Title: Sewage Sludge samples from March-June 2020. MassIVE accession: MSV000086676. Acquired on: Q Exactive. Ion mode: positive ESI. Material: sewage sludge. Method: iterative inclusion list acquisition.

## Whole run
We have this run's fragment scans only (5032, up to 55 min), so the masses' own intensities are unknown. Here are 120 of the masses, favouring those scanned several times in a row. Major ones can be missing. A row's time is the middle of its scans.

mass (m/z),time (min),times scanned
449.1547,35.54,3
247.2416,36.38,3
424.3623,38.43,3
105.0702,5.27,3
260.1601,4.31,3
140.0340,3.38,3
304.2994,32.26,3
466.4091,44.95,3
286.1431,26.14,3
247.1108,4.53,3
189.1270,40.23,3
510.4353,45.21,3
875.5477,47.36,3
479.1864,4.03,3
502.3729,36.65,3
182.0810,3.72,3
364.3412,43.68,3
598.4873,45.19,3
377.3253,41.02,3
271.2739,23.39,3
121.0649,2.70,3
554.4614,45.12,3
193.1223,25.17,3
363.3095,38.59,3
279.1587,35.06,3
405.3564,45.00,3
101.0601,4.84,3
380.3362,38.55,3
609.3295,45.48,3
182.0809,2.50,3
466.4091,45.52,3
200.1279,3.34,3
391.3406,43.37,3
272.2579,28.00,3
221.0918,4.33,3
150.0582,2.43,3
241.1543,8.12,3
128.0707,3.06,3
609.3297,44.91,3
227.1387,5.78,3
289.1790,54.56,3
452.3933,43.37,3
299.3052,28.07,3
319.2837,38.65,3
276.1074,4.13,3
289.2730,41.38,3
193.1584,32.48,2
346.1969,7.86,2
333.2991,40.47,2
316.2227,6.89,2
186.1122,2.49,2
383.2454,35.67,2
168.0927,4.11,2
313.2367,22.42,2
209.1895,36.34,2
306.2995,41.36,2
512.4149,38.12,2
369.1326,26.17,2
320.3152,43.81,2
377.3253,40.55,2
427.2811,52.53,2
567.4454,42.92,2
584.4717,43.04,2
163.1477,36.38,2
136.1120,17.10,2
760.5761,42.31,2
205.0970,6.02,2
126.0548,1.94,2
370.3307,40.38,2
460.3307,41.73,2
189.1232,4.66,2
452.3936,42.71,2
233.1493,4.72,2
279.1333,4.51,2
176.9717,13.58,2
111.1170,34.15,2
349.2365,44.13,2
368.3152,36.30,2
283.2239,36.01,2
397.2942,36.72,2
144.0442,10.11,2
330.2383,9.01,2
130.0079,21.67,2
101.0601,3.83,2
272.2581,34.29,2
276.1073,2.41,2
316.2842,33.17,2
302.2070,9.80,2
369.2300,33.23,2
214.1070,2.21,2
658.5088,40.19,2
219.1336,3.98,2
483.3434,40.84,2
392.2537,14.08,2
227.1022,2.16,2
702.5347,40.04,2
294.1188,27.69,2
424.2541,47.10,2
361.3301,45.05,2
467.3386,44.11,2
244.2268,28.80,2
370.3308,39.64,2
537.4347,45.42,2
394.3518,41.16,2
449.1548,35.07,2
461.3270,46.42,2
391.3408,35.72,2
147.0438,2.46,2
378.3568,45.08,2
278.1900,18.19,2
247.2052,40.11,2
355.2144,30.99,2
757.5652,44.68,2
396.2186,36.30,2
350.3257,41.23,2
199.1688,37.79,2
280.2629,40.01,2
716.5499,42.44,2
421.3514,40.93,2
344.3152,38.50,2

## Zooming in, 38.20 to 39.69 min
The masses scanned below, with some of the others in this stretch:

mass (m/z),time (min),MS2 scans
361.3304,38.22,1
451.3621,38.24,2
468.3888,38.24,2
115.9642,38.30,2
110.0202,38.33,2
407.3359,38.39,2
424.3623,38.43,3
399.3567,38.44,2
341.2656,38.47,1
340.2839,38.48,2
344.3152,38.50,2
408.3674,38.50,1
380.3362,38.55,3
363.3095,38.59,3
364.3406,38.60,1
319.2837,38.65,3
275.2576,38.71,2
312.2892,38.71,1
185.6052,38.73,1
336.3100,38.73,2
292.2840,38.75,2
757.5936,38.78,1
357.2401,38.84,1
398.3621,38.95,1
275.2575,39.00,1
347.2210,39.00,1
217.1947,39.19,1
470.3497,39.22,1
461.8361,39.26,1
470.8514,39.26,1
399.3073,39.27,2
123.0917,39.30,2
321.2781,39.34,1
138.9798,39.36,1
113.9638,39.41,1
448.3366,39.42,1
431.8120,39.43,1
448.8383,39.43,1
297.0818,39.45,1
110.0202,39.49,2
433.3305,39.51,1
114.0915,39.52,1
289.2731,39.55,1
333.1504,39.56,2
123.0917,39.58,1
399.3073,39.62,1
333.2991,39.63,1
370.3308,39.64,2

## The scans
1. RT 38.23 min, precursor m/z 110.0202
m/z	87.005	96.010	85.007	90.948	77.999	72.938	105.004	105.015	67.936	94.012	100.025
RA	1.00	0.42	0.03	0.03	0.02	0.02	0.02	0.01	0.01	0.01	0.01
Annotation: Likely inorganic or metal-containing ion.

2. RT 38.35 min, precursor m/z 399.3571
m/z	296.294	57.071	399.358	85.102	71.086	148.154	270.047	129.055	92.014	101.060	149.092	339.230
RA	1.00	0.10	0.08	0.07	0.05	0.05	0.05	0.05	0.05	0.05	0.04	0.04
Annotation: The ion is C23H47N2O3+.

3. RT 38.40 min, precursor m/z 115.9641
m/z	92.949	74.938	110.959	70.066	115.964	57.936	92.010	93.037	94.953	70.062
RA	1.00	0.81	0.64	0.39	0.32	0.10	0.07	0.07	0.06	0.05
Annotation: Likely inorganic or metal-containing ion.

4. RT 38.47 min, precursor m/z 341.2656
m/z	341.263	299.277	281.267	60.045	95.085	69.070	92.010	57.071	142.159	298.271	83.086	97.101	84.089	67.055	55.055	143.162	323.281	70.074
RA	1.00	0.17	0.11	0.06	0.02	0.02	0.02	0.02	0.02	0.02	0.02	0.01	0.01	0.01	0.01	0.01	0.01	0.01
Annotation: Low-mass fragments fit 97.101 C7H13+, 95.085 C7H11+, 83.086 C6H11+, 69.070 C5H9+.

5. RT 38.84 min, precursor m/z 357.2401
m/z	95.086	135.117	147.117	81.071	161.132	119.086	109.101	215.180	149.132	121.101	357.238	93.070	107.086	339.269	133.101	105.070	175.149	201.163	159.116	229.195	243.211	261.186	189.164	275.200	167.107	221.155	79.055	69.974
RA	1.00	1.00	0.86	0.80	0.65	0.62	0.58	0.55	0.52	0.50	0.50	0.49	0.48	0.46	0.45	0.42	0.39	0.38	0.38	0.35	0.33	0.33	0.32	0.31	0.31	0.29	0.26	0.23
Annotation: Ion formula probably C18H38KO4+. This ion alone may not settle the call.
Assigned peaks: 357.238 C18H38KO4+ precursor; 189.164 C14H21+; 175.149 C13H19+; 161.132 C12H17+; 149.132 C11H17+; 147.117 C11H15+; 135.117 C10H15+; 133.101 C10H13+; 121.101 C9H13+; 119.086 C9H11+; 109.101 C8H13+; 107.086 C8H11+; 105.070 C8H9+; 95.086 C7H11+; 93.070 C7H9+; 81.071 C6H9+; 79.055 C6H7+

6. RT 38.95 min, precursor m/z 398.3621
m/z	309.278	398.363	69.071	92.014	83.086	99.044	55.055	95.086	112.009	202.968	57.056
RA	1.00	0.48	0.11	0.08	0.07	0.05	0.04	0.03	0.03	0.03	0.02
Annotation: Ion formula probably C24H48NO3+. This scan alone may not settle the call.

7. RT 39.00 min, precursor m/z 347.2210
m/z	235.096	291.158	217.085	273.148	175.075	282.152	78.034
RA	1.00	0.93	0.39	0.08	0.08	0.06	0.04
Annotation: The ion is C21H31O4+. This scan alone may not settle the call.

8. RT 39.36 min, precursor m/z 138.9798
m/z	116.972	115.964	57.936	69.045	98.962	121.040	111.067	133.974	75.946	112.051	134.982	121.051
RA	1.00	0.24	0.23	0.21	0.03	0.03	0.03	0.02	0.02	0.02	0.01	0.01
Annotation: Likely inorganic or metal-containing ion.

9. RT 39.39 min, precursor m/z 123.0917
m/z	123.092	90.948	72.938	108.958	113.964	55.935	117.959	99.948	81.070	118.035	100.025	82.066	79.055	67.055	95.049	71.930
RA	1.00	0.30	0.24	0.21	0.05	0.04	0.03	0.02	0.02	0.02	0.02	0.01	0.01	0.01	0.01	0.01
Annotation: Likely inorganic or metal-containing ion. This scan alone may not settle the call.

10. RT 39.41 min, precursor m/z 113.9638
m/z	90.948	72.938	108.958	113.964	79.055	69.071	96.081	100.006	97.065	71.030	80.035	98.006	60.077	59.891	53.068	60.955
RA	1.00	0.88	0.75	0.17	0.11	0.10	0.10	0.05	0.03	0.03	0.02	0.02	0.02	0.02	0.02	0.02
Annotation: Probably not a sample metabolite as such: iron adduct ion, FeC2H4NO+.

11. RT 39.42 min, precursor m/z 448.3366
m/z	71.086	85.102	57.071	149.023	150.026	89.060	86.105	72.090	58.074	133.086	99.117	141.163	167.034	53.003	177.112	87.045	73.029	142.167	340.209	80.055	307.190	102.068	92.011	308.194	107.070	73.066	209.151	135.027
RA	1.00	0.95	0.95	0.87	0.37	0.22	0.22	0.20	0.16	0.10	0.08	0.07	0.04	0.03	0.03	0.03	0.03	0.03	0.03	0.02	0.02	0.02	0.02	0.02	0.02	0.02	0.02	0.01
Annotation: Low-mass fragments fit 99.117 C7H15+, 89.060 C4H9O2+, 85.102 C6H13+. Often a marker: 89.060 (polyethylene glycol unit); isomers are possible.

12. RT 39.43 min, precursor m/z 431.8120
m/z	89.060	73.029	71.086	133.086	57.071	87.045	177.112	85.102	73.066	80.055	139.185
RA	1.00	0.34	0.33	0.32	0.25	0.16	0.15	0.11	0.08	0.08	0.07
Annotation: Low-mass fragments fit 133.086 C6H13O3+, 89.060 C4H9O2+, 87.045 C4H7O2+, 73.029 C3H5O2+. Often a marker: 133.086 (polyethylene glycol unit), 89.060 (polyethylene glycol unit); isomers are possible.

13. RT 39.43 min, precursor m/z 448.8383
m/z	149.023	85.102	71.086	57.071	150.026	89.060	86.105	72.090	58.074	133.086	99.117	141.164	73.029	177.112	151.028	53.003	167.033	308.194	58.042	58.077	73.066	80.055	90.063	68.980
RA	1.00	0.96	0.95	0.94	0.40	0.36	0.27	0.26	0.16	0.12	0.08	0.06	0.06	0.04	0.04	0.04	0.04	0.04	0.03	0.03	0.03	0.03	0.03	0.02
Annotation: Low-mass fragments fit 133.086 C6H13O3+, 99.117 C7H15+, 89.060 C4H9O2+, 85.102 C6H13+, 73.029 C3H5O2+. Often a marker: 89.060 (polyethylene glycol unit); isomers are possible.

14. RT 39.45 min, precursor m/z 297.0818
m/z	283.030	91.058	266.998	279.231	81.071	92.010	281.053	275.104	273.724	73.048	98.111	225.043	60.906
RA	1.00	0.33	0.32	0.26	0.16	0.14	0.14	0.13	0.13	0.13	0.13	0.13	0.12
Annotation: Probably not a sample metabolite as such: iron adduct ion, FeC10H25O4S+.

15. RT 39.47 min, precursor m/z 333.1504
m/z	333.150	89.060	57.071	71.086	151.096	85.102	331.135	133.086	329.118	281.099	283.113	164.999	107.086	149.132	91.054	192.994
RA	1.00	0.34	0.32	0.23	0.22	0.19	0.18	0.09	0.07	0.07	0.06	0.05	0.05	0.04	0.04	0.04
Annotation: Low-mass fragments fit 107.086 C8H11+, 91.054 C7H7+, 89.060 C4H9O2+, 85.102 C6H13+. Often a marker: 89.060 (polyethylene glycol unit); isomers are possible.

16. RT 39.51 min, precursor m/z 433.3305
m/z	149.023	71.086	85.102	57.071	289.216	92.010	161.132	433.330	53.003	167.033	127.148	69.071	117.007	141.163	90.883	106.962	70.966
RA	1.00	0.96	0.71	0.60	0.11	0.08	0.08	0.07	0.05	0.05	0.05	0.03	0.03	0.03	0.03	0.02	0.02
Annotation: Likely formula C27H44O4 ([M+H]+, ion C27H45O4+). Class: Benzene and substituted derivatives.
Assigned peaks: 433.330 C27H45O4+ precursor; 289.216 C19H29O2+; 167.033 C8H7O4+; 161.132 C12H17+; 149.023 C8H5O3+; 127.148 C9H19+; 85.102 C6H13+; 71.086 C5H11+; 57.071 C4H9+; 53.003 C3HO+
Chance of each structure for C27H44O4 [M+H]+: 14% CC(C)CCCCCCCOC(=O)c1ccccc1C(=O)OCCCCCCC(C)C; 9% 2-O-decyl 1-O-nonyl benzene-1,2-dicarboxylate, CCCCCCCCCCOC(=O)c1ccccc1C(=O)OCCCCCCCCC; 77% something else

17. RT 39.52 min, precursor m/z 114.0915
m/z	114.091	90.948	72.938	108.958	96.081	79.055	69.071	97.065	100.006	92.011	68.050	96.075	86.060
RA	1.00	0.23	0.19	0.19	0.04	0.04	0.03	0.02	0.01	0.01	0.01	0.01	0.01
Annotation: Ion formula probably C6H12NO+.

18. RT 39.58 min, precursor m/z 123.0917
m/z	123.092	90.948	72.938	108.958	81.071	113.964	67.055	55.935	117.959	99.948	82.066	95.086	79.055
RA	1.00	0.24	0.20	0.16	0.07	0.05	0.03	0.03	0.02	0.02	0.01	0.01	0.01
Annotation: Likely inorganic or metal-containing ion. This scan alone may not settle the call.

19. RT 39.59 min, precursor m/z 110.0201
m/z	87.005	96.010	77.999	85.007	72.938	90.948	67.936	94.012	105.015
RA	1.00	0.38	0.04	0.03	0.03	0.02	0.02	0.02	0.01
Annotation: Likely inorganic or metal-containing ion.

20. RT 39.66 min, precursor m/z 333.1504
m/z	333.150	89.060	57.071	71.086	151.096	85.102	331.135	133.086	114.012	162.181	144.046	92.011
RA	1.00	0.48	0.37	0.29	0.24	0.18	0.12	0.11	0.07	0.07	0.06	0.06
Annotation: Low-mass fragments fit 133.086 C6H13O3+, 89.060 C4H9O2+, 85.102 C6H13+. Often a marker: 133.086 (polyethylene glycol unit), 89.060 (polyethylene glycol unit); isomers are possible.

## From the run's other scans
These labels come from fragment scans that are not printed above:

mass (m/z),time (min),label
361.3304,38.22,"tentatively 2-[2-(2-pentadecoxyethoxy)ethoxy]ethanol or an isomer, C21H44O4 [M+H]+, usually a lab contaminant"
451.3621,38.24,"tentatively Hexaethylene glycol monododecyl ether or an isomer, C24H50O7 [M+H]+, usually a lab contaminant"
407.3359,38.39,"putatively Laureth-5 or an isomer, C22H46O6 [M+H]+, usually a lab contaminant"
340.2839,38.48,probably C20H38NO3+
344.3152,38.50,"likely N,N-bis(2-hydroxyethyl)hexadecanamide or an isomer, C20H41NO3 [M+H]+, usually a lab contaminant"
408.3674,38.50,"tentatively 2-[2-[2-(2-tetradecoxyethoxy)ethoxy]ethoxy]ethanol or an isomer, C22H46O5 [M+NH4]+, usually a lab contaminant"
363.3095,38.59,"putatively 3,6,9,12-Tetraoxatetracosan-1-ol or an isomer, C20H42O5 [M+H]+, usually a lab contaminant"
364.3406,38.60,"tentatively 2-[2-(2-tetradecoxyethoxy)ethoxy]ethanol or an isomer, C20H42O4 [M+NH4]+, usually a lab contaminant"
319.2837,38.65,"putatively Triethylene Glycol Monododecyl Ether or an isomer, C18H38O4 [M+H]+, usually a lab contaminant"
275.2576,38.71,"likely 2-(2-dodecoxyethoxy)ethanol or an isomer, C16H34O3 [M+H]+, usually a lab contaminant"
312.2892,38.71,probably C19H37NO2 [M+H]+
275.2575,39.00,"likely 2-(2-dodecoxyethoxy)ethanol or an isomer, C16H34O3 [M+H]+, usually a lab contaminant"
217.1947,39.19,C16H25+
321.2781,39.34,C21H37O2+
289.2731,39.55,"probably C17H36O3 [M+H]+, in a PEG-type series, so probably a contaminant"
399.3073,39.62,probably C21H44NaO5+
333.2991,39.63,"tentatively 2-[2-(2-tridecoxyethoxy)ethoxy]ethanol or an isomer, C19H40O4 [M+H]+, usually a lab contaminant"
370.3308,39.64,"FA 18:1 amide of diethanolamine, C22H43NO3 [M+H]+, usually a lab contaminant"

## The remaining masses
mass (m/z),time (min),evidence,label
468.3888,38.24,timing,"probably [M+NH4]+ of the molecule that gives 451.3621 (tentatively Hexaethylene glycol monododecyl ether or an isomer), usually a lab contaminant"
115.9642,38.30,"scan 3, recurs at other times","probably an inorganic or metal-containing ion (perhaps background, or a peak's tail)"
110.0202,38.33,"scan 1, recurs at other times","probably an inorganic or metal-containing ion (perhaps background, or a peak's tail)"
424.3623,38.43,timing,"probably [M+NH4]+ of the molecule that gives 407.3359 (putatively Laureth-5 or an isomer), usually a lab contaminant"
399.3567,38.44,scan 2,probably C23H47N2O3+
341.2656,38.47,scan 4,not assigned
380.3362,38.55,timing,"probably [M+NH4]+ of the molecule that gives 363.3095 (putatively 3,6,9,12-Tetraoxatetracosan-1-ol or an isomer), usually a lab contaminant"
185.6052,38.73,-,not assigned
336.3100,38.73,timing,"probably [M+NH4]+ of the molecule that gives 319.2837 (putatively Triethylene Glycol Monododecyl Ether or an isomer), usually a lab contaminant"
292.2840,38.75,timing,"probably [M+NH4]+ of the molecule that gives 275.2576 (likely 2-(2-dodecoxyethoxy)ethanol or an isomer), usually a lab contaminant"
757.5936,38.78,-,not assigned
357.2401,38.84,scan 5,tentatively C18H38KO4+
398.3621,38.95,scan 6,tentatively C24H48NO3+
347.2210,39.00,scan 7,probably C21H31O4+
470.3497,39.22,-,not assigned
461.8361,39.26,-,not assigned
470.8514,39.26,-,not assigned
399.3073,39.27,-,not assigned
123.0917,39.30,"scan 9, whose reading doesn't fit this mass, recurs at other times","not assigned (perhaps background, or a peak's tail)"
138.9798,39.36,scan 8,probably an inorganic or metal-containing ion
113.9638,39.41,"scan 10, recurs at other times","probably an iron adduct ion (perhaps background, or a peak's tail)"
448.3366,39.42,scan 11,not assigned
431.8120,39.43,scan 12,not assigned
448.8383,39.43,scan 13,not assigned
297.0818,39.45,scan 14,probably an iron adduct ion
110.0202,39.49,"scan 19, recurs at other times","probably an inorganic or metal-containing ion (perhaps background, or a peak's tail)"
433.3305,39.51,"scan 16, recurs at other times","probably C27H44O4 [M+H]+ (perhaps background, or a peak's tail)"
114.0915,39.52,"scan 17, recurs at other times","tentatively C6H12NO+ (perhaps background, or a peak's tail)"
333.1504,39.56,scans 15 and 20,not assigned
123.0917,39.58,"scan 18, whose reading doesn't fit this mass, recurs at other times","not assigned (perhaps background, or a peak's tail)"

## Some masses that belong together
- At 38.24 min, 2 masses probably come from one molecule, tentatively Hexaethylene glycol monododecyl ether or an isomer (C24H50O7), usually a lab contaminant: 451.3621 [M+H]+ and 468.3888 [M+NH4]+.
- At 38.39 min, 2 masses probably come from one molecule, putatively Laureth-5 or an isomer (C22H46O6), usually a lab contaminant: 407.3359 [M+H]+ and 424.3623 [M+NH4]+.
- At 38.59 min, 2 masses probably come from one molecule, putatively 3,6,9,12-Tetraoxatetracosan-1-ol or an isomer (C20H42O5), usually a lab contaminant: 363.3095 [M+H]+ and 380.3362 [M+NH4]+.
- At 38.65 min, 2 masses probably come from one molecule, putatively Triethylene Glycol Monododecyl Ether or an isomer (C18H38O4), usually a lab contaminant: 319.2837 [M+H]+ and 336.3100 [M+NH4]+.
- At 38.71 min, 2 masses probably come from one molecule, likely 2-(2-dodecoxyethoxy)ethanol or an isomer (C16H34O3), usually a lab contaminant: 275.2576 [M+H]+ and 292.2840 [M+NH4]+.